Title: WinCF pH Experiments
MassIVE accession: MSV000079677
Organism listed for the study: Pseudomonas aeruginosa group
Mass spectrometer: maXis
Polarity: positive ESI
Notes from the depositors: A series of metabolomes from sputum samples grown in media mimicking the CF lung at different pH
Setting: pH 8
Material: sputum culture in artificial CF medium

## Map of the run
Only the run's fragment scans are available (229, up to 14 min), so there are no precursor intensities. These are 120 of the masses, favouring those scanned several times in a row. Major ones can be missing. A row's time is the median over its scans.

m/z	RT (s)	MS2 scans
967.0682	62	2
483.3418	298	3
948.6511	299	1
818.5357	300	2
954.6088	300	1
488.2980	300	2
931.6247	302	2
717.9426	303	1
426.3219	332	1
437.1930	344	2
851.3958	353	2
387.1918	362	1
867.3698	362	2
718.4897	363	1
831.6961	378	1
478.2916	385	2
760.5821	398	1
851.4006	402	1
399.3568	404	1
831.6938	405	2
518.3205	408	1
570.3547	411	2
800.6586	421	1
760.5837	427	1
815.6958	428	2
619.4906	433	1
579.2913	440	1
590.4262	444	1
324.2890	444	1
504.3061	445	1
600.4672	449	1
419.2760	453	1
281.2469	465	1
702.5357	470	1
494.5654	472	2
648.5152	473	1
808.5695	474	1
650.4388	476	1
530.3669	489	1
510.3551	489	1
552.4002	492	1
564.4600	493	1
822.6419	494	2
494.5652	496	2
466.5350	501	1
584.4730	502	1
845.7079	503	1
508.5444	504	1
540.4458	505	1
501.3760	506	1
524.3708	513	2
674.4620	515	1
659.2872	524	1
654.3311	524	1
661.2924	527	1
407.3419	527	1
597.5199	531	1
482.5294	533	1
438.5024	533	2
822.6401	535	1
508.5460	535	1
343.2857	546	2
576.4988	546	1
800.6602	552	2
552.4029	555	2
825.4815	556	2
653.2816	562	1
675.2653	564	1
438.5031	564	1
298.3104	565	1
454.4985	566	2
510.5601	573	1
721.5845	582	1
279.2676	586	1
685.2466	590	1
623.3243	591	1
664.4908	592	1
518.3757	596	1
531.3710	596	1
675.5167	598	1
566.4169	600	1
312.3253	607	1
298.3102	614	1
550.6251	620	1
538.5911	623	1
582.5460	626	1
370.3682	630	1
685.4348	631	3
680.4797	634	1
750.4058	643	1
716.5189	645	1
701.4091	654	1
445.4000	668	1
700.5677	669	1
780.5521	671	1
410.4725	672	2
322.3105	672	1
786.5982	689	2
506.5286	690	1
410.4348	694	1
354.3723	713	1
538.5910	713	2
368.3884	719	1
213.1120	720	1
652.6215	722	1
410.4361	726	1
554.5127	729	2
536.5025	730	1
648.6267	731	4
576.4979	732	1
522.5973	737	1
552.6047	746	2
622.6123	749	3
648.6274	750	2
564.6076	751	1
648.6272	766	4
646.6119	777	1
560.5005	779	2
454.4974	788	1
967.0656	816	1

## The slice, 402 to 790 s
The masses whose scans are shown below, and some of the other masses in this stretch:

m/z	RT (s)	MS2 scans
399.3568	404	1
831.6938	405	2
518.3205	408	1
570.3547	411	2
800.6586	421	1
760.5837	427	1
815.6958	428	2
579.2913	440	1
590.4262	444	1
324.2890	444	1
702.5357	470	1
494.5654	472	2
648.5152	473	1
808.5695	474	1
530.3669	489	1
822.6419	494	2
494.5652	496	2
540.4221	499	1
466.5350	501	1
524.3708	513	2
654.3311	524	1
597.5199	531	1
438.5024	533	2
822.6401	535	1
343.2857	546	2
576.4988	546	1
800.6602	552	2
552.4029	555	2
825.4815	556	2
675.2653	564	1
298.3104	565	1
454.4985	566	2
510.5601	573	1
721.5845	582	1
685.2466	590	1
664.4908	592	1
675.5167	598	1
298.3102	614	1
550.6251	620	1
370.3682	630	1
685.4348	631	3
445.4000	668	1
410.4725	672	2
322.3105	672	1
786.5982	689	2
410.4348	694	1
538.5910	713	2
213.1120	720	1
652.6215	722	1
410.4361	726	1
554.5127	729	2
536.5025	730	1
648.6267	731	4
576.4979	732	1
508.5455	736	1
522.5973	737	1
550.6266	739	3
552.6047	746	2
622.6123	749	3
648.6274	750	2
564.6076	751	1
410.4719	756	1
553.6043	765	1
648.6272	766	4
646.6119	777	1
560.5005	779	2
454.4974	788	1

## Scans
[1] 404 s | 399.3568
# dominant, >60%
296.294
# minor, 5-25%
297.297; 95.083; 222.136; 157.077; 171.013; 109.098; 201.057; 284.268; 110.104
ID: C23H47N2O3+; most likely C23H46N2O3 as [M+H]+. No structure assigned.
Structure candidates for C23H46N2O3 [M+H]+, most likely first:
0.50 pendecamaine, CCCCCCCCCCCCCCCC(=O)NCCC[N+](C)(C)CC(=O)[O-]
0.50 not listed
Fragment ions:
296.294: C19H38NO+ (loss of C4H9NO2)

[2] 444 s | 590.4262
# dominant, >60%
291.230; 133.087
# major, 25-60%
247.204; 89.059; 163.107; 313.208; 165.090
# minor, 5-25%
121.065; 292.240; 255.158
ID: The ion is C31H60NO9+. Likely class: Phenol ethers.
Fragment ions:
121.065: C8H9O+
165.090: C10H13O2+
247.204: C17H27O+
255.158: C14H23O4+
291.230: C19H31O2+
292.240: C19H32O2+•

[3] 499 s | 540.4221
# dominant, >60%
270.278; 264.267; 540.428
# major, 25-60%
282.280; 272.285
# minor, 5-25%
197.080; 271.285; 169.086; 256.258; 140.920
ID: No confident formula. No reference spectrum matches.

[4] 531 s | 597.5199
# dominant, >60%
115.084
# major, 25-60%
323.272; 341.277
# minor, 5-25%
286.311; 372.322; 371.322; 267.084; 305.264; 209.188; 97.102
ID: Small ions: 97.102 C7H13+. No confident formula. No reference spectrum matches.

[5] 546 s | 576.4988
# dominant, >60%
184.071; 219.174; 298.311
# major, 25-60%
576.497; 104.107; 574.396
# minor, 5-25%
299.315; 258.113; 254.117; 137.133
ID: Small ions: 137.133 C10H17+, 104.107 C5H14NO+. No confident formula. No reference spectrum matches.

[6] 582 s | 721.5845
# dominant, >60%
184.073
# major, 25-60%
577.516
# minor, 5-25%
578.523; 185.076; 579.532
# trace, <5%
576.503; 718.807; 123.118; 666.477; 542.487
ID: Tentative composition C39H82N2O7P+. Another ion of the same compound would help confirm this.
Fragment ions:
184.073: C5H15NO4P+
578.523: C33H73NO4P+ (loss of C6H9NO3)
579.532: C37H71O4+

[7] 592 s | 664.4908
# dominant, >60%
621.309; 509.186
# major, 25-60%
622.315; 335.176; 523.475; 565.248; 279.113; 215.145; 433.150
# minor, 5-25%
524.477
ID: Level 3: PE 30:0 | C35H70NO8P | [M+H]+. Only the total of carbons and double bonds is known.
Fragment ions:
279.113: C15H20O3P+
335.176: C19H28O3P+

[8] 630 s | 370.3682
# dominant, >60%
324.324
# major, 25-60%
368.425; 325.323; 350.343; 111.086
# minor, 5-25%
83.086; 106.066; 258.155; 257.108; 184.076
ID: Tentative composition C23H48NO2+. Much of the strong signal is not assigned to this ion.

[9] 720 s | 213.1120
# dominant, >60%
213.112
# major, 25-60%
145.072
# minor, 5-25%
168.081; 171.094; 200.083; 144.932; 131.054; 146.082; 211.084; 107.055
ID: Small ions: 146.082 C6H12NO3+. No confident formula. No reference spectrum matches.

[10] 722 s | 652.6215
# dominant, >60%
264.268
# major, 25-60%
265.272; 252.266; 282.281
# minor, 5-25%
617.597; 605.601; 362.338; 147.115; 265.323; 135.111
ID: Likely the lipid Cer 41:1;O3 (C41H81NO4, [M+H]+). Much of the strong signal is not assigned to this ion.

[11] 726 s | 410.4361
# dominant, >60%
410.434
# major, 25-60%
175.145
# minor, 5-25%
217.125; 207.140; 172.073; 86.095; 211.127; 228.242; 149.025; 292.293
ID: Tentative composition C27H56NO+. A better scan would help confirm this. Much of the strong signal is not assigned to this ion.

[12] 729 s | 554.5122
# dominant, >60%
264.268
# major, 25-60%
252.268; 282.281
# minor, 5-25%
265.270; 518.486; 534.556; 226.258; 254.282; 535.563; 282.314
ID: Likely the lipid Cer 34:1;O3 (C34H67NO4, [M+H]+).
Fragment ions:
252.268: C17H34N+
254.282: C17H36N+
264.268: C18H34N+
282.314: C19H40N+

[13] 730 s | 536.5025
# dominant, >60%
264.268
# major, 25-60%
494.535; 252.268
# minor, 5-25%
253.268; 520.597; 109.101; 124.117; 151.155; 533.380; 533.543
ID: C34H66NO3+; most likely C34H65NO3 as [M+H]+. No structure assigned.

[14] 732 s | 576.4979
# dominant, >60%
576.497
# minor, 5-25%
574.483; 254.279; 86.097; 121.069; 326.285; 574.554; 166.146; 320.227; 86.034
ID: Elutes with scan 12, and together they fit one molecule, C34H67NO4, as [M+H]+ there and [M+Na]+ here. So this ion is probably C34H67NNaO4+.

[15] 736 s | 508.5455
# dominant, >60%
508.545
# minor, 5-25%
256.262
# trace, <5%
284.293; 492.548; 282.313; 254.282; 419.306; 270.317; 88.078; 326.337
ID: C34H70NO+; most likely C34H69NO as [M+H]+. No structure assigned.
Structure candidates for C34H69NO [M+H]+, most likely first:
0.38 N-octadecylhexadecanamide, CCCCCCCCCCCCCCCCCCNC(=O)CCCCCCCCCCCCCCC
0.12 N-hexadecyloctadecanamide, CCCCCCCCCCCCCCCCCC(=O)NCCCCCCCCCCCCCCCC
0.50 not listed
Fragment ions:
254.282: C17H36N+
256.262: C16H34NO+
270.317: C18H40N+
284.293: C18H38NO+
508.545: C34H70NO+ (precursor)

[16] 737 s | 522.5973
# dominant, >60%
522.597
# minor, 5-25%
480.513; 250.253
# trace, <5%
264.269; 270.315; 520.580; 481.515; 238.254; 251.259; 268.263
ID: Tentative composition C36H76N+.

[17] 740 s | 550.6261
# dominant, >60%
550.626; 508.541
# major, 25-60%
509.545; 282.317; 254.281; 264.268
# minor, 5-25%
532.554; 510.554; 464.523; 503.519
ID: Tentative composition C38H80N+. A better scan would help confirm this. Much of the strong signal is not assigned to this ion.

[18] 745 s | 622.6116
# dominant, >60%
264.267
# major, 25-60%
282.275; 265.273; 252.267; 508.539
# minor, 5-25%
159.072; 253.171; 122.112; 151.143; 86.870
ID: C40H80NO3+; most likely C40H79NO3 as [M+H]+. No structure assigned. Much of the strong signal is not assigned to this ion.

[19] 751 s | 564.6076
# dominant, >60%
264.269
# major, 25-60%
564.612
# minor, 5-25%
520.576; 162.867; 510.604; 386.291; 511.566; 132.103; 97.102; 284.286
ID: Tentative composition C38H78NO+. Much of the strong signal is not assigned to this ion.

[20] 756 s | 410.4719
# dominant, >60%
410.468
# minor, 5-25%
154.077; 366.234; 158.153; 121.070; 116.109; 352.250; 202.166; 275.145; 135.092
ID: Tentative composition C28H60N+. Much of the strong signal is not assigned to this ion.

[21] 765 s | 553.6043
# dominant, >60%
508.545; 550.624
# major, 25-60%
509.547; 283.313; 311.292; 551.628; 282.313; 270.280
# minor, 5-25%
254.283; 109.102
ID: Tentative composition C36H77N2O+. Another ion of the same compound would help confirm this. Much of the strong signal is not assigned to this ion.

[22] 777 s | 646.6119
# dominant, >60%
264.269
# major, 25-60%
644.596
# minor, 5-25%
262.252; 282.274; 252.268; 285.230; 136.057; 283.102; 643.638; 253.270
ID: Likely the lipid Cer 42:3;O2 (C42H79NO3, [M+H]+).

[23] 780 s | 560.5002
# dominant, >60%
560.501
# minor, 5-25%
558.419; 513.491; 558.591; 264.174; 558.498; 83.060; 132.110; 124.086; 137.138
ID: The ion is C34H67NNaO3+. Another ion of the same compound would help confirm this.

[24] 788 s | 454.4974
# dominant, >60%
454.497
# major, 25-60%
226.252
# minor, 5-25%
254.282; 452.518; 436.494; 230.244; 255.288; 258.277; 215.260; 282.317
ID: Tentative composition C30H64NO+.

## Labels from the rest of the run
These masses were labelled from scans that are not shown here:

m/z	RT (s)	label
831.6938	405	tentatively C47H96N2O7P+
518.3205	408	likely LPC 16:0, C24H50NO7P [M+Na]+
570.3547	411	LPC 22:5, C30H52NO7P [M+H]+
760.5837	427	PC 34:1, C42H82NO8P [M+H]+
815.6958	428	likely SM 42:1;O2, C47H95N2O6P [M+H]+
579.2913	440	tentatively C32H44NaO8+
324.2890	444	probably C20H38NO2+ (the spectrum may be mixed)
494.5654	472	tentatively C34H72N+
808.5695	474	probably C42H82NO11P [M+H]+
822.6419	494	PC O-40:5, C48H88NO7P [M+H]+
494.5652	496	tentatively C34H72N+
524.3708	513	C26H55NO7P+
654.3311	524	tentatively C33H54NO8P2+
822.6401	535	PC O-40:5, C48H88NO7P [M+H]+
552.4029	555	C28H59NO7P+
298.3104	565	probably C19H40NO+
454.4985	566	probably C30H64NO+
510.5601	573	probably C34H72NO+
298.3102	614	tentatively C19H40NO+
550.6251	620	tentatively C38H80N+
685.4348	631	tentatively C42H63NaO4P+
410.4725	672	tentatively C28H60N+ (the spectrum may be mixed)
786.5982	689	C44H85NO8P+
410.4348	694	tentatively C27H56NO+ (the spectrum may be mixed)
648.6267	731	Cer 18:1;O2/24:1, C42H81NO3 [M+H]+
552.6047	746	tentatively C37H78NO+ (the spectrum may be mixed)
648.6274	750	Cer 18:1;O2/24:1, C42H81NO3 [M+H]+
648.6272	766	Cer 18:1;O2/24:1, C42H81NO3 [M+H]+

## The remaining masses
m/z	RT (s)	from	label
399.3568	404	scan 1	probably C23H46N2O3 [M+H]+
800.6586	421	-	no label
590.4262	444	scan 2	C31H60NO9+
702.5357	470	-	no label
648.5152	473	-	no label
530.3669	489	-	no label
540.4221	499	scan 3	no label
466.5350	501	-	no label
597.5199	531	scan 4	no label
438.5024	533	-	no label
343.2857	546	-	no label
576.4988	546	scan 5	no label
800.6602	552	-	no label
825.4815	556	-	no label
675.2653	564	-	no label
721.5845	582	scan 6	tentatively C39H82N2O7P+
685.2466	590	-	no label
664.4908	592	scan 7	PE 30:0, C35H70NO8P [M+H]+
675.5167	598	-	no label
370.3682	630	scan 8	tentatively C23H48NO2+ (the spectrum may be mixed)
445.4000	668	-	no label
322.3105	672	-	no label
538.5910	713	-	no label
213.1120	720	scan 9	no label
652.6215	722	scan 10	likely Cer 41:1;O3, C41H81NO4 [M+H]+ (the spectrum may be mixed)
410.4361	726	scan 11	tentatively C27H56NO+ (the spectrum may be mixed)
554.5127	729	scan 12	likely Cer 34:1;O3, C34H67NO4 [M+H]+
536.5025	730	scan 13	probably C34H65NO3 [M+H]+
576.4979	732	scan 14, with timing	probably [M+Na]+ of the molecule that gives 554.5127 (likely Cer 34:1;O3)
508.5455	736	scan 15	probably C34H69NO [M+H]+
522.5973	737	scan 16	tentatively C36H76N+
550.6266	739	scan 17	tentatively C38H80N+ (the spectrum may be mixed)
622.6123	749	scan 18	probably C40H79NO3 [M+H]+ (the spectrum may be mixed)
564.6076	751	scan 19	tentatively C38H78NO+ (the spectrum may be mixed)
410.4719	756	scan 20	tentatively C28H60N+ (the spectrum may be mixed)
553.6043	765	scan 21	tentatively C36H77N2O+ (the spectrum may be mixed)
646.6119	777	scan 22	likely Cer 42:3;O2, C42H79NO3 [M+H]+
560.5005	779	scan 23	probably C34H67NNaO3+
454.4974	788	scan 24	tentatively C30H64NO+

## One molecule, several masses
- At 729 s, 2 masses probably come from one molecule, likely Cer 34:1;O3 (C34H67NO4): 554.5127 [M+H]+ and 576.4979 [M+Na]+.